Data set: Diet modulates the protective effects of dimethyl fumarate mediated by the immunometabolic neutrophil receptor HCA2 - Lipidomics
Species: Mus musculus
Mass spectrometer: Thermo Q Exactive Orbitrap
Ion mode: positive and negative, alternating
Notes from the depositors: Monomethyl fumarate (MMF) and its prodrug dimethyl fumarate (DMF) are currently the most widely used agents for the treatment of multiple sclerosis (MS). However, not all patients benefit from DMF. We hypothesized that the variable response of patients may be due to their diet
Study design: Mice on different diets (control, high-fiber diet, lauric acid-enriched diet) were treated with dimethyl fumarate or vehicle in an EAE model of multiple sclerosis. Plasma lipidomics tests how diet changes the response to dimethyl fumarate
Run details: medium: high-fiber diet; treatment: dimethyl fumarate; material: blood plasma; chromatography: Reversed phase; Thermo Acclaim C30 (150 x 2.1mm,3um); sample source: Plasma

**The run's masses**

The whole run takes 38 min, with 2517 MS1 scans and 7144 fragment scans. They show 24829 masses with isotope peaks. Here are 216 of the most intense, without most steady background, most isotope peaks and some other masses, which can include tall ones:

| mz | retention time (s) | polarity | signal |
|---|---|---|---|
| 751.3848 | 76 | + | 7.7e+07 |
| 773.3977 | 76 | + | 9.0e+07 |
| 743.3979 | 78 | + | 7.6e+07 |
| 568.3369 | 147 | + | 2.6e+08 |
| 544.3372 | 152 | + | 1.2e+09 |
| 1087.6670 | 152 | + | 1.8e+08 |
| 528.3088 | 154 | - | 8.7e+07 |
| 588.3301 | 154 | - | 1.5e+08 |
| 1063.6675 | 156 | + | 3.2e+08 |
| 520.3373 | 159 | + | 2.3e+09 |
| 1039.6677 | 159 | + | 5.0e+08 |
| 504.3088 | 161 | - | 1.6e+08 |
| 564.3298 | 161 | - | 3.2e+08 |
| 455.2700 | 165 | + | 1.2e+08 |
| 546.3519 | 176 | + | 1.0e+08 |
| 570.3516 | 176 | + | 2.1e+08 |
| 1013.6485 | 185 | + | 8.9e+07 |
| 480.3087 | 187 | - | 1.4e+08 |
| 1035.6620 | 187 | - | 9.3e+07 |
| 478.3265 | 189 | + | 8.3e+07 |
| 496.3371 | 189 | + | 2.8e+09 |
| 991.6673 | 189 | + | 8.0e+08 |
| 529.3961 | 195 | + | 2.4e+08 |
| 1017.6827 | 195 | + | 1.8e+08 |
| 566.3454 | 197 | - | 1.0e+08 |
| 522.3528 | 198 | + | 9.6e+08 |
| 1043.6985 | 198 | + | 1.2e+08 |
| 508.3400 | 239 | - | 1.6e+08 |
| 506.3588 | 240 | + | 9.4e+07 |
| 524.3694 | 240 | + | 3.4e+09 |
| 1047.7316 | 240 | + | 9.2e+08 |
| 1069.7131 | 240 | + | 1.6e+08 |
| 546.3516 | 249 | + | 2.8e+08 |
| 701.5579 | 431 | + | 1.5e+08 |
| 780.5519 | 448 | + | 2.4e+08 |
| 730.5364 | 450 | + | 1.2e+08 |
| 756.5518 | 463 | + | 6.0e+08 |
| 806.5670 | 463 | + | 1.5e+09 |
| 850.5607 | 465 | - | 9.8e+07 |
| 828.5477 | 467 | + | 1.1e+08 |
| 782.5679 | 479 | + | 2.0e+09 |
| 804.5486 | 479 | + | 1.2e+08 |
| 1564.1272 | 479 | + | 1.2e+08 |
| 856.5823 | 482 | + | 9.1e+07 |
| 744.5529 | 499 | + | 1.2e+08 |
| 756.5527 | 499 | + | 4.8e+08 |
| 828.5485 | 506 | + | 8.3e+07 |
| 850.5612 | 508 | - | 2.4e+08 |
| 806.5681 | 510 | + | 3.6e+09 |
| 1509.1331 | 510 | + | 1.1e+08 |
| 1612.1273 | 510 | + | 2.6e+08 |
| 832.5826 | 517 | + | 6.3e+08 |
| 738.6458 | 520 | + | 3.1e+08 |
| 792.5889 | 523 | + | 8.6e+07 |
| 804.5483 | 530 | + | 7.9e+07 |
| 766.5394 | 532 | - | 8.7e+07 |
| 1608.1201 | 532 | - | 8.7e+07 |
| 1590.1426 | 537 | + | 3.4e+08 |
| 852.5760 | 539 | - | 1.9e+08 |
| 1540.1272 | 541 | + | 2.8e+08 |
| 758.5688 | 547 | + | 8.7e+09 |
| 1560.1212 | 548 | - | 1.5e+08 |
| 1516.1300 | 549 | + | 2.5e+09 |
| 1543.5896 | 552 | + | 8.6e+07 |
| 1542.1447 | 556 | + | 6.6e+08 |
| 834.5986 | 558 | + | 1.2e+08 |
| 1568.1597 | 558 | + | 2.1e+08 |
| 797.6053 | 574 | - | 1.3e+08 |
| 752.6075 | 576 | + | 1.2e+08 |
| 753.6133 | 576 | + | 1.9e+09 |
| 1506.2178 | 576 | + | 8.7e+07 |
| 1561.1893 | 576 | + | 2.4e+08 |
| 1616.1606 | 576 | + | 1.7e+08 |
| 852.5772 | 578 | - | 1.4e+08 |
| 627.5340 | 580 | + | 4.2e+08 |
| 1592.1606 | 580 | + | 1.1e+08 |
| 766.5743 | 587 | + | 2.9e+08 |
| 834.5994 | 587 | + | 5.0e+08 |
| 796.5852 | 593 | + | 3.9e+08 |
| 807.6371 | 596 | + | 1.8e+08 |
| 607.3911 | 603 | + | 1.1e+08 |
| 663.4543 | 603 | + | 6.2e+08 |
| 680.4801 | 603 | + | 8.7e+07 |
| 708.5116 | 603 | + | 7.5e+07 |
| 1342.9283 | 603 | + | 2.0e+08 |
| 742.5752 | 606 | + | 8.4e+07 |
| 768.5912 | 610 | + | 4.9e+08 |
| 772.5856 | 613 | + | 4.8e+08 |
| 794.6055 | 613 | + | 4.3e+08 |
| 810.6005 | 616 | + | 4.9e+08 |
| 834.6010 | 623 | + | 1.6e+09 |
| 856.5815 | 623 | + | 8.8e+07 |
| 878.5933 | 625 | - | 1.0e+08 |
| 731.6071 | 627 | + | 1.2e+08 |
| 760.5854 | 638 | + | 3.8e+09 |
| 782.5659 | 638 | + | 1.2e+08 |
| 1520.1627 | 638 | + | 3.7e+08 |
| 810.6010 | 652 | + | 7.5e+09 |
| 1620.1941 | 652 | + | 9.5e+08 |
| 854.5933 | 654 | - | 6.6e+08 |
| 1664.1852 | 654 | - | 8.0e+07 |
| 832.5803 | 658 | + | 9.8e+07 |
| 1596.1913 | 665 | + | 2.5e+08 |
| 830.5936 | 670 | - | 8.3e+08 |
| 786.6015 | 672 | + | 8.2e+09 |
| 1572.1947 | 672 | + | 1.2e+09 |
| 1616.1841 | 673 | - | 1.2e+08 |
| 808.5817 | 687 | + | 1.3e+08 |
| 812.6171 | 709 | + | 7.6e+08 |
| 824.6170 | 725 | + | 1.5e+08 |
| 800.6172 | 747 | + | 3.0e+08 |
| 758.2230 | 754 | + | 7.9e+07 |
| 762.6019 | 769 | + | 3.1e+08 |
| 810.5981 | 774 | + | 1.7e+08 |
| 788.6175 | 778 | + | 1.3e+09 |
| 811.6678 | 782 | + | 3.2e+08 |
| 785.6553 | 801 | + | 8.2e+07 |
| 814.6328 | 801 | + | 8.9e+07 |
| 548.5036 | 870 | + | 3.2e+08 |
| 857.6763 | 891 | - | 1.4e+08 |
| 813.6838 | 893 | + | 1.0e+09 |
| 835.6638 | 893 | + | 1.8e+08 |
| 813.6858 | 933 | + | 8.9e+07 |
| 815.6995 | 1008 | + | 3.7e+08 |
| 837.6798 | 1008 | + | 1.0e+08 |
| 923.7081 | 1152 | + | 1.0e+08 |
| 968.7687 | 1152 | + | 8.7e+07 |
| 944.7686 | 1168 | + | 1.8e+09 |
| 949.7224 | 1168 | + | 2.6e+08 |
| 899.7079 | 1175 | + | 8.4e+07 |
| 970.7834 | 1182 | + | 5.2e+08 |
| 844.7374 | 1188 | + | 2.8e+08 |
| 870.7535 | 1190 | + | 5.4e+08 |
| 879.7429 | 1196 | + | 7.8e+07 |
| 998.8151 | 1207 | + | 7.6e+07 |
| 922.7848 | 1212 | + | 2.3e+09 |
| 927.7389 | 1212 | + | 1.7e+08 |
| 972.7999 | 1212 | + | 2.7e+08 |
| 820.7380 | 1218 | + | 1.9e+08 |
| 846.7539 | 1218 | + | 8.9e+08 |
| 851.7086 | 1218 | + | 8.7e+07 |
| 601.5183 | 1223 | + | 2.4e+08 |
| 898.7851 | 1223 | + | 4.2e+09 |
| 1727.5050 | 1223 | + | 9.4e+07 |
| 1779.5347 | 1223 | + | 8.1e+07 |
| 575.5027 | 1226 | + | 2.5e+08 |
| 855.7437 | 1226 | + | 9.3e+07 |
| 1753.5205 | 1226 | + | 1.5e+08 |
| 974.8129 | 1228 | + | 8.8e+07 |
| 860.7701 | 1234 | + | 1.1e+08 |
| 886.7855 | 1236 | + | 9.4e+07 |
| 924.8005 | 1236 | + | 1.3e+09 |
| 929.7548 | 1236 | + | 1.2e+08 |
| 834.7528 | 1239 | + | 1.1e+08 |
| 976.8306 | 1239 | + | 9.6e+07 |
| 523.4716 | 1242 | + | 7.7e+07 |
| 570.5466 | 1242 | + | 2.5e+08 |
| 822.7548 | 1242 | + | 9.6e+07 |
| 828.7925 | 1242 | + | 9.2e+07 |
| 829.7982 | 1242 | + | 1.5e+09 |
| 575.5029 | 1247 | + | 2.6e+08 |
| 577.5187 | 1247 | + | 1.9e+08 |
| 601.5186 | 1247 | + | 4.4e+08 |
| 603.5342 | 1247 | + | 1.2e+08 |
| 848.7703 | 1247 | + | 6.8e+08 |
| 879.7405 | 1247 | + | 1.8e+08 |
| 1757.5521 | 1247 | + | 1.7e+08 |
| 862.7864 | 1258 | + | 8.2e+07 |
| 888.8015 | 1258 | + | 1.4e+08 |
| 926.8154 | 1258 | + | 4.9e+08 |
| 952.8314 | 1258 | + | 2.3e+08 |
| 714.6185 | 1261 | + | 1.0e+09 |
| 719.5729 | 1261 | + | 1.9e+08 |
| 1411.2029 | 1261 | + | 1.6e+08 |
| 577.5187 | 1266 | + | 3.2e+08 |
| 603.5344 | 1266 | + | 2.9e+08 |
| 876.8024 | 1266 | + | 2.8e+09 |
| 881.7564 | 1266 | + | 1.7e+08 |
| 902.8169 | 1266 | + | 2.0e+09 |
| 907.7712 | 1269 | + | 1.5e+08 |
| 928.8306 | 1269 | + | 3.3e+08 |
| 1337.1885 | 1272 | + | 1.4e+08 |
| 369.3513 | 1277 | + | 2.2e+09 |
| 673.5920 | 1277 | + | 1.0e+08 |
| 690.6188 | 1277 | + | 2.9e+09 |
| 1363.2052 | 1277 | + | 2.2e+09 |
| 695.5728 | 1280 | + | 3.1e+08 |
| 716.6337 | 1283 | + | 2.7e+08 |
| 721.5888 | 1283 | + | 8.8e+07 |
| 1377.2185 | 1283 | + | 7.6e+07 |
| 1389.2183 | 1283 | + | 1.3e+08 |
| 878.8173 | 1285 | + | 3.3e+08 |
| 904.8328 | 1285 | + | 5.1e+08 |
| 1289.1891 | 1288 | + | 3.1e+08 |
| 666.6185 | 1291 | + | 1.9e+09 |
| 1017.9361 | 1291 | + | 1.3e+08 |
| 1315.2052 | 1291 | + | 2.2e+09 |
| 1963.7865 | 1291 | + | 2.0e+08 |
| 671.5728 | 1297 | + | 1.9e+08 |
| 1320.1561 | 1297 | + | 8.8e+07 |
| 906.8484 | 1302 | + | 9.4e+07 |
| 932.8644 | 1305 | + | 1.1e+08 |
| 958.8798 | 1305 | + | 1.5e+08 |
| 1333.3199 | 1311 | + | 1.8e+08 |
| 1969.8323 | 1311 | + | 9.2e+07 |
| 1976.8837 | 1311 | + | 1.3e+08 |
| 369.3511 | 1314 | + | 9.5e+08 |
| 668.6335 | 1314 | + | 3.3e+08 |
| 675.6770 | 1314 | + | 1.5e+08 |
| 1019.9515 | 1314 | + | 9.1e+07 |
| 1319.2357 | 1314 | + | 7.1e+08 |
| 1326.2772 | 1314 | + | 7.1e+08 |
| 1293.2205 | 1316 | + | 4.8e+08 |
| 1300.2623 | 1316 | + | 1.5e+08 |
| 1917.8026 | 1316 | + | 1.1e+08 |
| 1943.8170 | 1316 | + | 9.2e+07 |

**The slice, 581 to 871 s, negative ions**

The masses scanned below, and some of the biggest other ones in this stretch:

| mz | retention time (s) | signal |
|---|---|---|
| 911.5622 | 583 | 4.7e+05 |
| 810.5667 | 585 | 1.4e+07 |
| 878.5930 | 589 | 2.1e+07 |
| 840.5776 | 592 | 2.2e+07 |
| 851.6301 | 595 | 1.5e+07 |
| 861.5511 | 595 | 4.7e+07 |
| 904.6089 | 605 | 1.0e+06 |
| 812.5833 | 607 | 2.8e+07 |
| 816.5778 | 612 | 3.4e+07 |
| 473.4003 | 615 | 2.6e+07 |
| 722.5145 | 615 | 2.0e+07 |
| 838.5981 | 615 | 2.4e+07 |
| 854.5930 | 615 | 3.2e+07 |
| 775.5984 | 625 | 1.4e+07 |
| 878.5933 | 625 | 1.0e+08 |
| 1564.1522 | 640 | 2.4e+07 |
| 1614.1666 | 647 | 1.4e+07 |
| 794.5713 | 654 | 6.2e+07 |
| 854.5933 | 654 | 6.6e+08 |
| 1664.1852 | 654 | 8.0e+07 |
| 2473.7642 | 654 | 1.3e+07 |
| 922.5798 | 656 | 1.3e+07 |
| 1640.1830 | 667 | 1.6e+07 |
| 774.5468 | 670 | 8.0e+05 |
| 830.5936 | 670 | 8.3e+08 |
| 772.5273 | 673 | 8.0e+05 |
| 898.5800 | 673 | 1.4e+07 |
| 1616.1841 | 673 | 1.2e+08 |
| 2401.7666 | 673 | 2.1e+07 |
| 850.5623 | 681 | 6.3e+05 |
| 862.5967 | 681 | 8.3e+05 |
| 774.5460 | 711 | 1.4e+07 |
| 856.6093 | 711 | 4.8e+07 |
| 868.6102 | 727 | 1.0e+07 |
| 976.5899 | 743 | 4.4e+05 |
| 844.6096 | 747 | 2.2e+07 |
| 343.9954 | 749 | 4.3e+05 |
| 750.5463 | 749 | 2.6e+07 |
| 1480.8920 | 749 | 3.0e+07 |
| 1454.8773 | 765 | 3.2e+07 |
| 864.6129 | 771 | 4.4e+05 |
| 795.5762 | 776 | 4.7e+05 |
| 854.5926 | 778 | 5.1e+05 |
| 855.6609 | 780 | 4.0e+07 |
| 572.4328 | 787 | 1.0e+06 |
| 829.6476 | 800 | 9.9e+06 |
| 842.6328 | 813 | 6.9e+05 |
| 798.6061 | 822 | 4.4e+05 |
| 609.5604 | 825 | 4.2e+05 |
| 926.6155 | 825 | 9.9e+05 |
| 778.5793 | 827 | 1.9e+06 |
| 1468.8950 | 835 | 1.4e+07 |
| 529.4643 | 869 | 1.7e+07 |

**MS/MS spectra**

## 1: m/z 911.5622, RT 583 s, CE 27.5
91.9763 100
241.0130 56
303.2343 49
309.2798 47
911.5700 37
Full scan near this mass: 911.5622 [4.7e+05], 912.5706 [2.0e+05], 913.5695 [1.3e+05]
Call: A weak lead: PI 40:5, C49H85O13P, [M-H]-.

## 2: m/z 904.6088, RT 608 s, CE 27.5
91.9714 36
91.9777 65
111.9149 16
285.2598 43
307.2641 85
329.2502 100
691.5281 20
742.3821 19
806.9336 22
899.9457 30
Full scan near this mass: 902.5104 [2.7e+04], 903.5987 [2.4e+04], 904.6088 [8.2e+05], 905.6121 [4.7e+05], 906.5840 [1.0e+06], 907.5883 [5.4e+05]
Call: Ion C51H87NO10P-, likely [M+HCOO]- of C50H86NO8P; structure open. Class: Glycerophospholipids. This scan alone may not settle the call.

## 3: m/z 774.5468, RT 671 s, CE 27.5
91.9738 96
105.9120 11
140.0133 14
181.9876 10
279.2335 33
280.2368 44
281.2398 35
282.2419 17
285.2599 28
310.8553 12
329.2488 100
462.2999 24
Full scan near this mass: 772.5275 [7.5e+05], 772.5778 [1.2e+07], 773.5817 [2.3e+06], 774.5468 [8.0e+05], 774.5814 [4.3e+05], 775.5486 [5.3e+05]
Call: Ion C45H77NO7P-, likely [M-H]- of C45H78NO7P; structure open. Class: Glycerophospholipids.

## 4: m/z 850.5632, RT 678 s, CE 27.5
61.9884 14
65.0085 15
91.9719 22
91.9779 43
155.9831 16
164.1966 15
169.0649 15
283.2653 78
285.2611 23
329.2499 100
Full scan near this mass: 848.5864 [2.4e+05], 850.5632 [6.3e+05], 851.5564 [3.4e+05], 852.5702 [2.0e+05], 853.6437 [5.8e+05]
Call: Tentative composition C45H82NNaO10P-. This ion alone may not settle the call.

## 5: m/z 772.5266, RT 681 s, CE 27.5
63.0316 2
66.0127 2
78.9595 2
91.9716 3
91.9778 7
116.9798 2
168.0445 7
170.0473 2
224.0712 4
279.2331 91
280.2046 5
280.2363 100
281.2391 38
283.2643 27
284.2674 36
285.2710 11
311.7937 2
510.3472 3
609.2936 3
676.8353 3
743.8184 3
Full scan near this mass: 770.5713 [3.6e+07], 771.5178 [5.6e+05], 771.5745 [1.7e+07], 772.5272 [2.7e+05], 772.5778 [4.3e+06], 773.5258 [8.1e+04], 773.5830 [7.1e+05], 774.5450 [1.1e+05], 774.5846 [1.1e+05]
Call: Composition C43H76NNaO7P-; not identified further. Class: Glycerophospholipids. This ion alone may not settle the call. The spectrum may be mixed.

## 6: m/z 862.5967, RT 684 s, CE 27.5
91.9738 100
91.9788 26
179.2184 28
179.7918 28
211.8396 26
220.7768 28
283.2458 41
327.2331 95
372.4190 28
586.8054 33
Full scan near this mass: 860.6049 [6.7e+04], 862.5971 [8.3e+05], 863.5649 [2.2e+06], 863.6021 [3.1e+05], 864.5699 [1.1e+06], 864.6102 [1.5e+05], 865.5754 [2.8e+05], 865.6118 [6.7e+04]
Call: Tentative composition C49H85NO9P-.

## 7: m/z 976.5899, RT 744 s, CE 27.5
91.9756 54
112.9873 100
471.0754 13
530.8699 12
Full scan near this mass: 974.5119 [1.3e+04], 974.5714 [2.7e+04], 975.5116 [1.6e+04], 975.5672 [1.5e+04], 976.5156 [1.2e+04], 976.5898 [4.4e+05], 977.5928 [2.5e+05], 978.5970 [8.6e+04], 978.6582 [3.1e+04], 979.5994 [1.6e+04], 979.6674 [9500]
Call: Tentative composition C51H88NNaO13P-. This ion alone may not settle the call.

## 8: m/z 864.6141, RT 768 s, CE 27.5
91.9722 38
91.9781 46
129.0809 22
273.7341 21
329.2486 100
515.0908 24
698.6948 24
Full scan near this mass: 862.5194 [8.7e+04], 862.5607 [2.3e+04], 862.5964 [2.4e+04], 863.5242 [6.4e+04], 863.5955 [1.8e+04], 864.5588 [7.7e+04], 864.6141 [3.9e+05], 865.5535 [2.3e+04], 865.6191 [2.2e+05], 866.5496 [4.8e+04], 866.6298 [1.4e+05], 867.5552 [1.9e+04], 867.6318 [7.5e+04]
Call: Probably PC O-40:6, C48H86NO7P, as [M+HCOO]-. Much of the strong signal is not assigned to this ion.

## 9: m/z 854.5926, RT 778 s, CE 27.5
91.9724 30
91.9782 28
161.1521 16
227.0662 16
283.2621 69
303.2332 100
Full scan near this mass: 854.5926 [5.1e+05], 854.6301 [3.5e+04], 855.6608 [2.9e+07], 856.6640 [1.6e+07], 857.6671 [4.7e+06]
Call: Tentative composition C47H85NO10P-. This scan alone may not settle the call.

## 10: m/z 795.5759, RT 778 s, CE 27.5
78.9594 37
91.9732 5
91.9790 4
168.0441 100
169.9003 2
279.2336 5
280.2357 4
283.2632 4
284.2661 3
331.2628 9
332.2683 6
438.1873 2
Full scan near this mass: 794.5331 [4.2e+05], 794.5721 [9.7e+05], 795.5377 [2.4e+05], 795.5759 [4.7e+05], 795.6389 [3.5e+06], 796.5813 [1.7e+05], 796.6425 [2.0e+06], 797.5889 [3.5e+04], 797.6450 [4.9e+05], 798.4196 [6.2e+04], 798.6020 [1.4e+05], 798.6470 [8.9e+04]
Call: Probably PE 40:4, C45H82NO8P, as [M-H]-. The selected precursor is its M+1 isotope peak. The spectrum may be mixed.

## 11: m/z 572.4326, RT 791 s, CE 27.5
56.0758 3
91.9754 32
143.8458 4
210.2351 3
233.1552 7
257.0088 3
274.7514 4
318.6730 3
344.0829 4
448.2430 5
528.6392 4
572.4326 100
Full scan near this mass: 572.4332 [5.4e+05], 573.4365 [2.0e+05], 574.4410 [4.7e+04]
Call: Ranked ion formulas (unconfirmed): C35H58NO5-, score 0.13. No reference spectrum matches.

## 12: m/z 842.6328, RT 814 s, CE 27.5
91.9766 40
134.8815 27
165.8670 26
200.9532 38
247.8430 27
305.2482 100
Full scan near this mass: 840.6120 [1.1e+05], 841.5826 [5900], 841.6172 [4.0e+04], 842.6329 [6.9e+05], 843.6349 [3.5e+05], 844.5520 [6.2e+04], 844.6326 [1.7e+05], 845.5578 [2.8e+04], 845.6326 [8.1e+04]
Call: A weak lead: HexCer 42:3;O2, C48H89NO8, [M+Cl]-. This ion alone may not settle the call.

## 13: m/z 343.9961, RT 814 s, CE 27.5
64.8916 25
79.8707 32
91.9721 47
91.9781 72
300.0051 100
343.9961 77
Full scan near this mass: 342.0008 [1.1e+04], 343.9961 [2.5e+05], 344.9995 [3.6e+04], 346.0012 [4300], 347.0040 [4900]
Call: Likely inorganic or metal-containing ion.

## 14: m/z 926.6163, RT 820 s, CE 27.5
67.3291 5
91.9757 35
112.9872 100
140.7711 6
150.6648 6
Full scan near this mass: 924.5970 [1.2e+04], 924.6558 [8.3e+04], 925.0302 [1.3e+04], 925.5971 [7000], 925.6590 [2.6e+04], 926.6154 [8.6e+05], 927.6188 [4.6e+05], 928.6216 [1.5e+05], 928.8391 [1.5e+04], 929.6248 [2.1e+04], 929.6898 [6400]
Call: Tentative composition C48H90NNaO12P-. This ion alone may not settle the call.

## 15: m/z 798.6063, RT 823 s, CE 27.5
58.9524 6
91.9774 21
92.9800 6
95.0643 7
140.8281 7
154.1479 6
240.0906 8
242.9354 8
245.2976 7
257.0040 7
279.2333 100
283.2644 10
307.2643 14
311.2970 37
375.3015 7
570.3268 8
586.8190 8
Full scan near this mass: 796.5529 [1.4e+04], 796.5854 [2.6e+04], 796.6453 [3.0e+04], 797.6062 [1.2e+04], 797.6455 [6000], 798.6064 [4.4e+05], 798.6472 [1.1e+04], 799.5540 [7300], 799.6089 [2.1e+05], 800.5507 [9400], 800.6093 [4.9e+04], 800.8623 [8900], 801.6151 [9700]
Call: Ion C45H85NO8P-, likely [M-H]- of C45H86NO8P; structure open. Class: Glycerophospholipids. This scan alone may not settle the call.
Chance of each structure for C45H86NO8P [M-H]-:
- 21% CCCCCC=CCC=CCCCCCCCCCC(=O)OCC(COP(=O)(O)OCCN(C)C)OC(=O)CCCCCCCCCCCCCCCCC
- 16% CCCCCC=CCC=CCCCCCCCCCC(=O)OC(COC(=O)CCCCCCCCCCCCCCCCC)COP(=O)(O)OCCN(C)C
- 63% other

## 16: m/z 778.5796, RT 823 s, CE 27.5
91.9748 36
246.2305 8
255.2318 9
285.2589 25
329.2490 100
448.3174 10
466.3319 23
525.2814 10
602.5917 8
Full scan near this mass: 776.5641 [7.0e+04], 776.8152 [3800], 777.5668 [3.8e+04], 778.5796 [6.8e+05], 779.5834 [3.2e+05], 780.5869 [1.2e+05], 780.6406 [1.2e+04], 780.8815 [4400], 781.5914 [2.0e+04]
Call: No confident formula. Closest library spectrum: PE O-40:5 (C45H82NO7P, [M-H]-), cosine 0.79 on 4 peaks; too weak to name it.

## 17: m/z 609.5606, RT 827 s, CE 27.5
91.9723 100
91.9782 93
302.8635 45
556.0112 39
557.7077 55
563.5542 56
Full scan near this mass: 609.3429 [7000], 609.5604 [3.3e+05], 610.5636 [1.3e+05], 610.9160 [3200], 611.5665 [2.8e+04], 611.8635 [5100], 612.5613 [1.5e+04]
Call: Likely inorganic or metal-containing ion.

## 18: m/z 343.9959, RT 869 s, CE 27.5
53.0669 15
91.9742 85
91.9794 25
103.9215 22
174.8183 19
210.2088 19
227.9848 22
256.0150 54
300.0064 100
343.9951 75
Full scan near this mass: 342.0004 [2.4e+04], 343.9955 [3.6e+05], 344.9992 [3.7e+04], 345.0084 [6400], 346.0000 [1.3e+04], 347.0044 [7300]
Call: Precursor loses CO2 to 300.0064. Ranked ion formulas (unconfirmed): C7H11N3O9PS-, score 0.34. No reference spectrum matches.

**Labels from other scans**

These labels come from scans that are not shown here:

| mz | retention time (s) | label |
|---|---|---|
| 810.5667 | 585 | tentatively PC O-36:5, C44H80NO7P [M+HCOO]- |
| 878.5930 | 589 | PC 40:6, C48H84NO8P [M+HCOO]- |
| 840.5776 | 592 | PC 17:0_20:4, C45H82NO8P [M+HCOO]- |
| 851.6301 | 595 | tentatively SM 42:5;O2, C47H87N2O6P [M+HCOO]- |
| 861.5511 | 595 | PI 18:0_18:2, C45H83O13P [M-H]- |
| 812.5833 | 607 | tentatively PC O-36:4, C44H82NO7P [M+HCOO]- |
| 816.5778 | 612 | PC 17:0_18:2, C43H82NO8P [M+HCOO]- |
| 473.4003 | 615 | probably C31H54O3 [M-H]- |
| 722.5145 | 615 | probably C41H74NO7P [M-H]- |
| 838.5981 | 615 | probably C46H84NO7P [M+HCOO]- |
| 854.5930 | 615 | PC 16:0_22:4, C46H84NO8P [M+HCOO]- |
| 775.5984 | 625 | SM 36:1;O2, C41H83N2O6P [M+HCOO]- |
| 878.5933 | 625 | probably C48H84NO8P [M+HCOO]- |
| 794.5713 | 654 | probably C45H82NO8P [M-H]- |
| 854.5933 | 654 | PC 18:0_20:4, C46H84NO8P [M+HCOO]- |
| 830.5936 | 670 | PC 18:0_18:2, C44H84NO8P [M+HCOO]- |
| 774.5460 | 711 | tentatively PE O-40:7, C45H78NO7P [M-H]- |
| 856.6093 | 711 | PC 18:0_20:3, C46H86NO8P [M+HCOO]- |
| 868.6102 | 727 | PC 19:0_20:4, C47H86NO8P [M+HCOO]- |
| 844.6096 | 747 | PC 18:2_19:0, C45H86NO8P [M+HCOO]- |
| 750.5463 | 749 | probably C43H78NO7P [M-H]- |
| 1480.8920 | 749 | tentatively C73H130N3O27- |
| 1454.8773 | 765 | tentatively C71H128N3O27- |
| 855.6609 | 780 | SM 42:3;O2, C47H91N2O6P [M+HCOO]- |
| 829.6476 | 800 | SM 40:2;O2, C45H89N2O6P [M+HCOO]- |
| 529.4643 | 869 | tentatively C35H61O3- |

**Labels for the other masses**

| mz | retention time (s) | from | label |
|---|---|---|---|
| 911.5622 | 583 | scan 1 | tentatively PI 40:5, C49H85O13P [M-H]- |
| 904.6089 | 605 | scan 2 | probably C50H86NO8P [M+HCOO]- |
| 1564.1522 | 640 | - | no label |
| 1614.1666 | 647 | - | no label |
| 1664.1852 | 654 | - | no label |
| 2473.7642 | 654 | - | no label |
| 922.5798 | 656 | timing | probably [M+HCOO+HCOONa]- of the molecule that gives 854.5933 (PC 18:0_20:4) |
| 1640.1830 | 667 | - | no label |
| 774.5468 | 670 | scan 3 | probably C45H78NO7P [M-H]- |
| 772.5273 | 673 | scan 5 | probably C43H76NNaO7P- (the spectrum may be mixed) |
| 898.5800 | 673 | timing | probably [M+HCOO+HCOONa]- of the molecule that gives 830.5936 (PC 18:0_18:2) |
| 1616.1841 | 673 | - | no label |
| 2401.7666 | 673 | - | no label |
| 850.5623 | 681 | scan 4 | tentatively C45H82NNaO10P- |
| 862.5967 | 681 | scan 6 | tentatively C49H85NO9P- |
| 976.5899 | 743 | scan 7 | tentatively C51H88NNaO13P- |
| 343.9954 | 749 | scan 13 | probably an inorganic or metal-containing ion |
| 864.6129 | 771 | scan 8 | likely PC O-40:6, C48H86NO7P [M+HCOO]- (the spectrum may be mixed) |
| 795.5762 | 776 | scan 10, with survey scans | probably an isotope peak of 794.5721 |
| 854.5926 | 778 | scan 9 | tentatively C47H85NO10P- |
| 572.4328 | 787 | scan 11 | no label |
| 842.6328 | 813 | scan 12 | tentatively HexCer 42:3;O2, C48H89NO8 [M+Cl]- |
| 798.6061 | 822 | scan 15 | probably C45H86NO8P [M-H]- |
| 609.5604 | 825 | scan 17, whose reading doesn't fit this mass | no label |
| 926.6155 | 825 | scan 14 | tentatively C48H90NNaO12P- |
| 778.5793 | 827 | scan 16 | no label |
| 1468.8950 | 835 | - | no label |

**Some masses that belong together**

- At 654 s, 2 masses probably come from one molecule, PC 18:0_20:4 (C46H84NO8P): 854.5933 [M+HCOO]- and 922.5798 [M+HCOO+HCOONa]-.
- At 670 s, 2 masses probably come from one molecule, PC 18:0_18:2 (C44H84NO8P): 830.5936 [M+HCOO]- and 898.5800 [M+HCOO+HCOONa]-.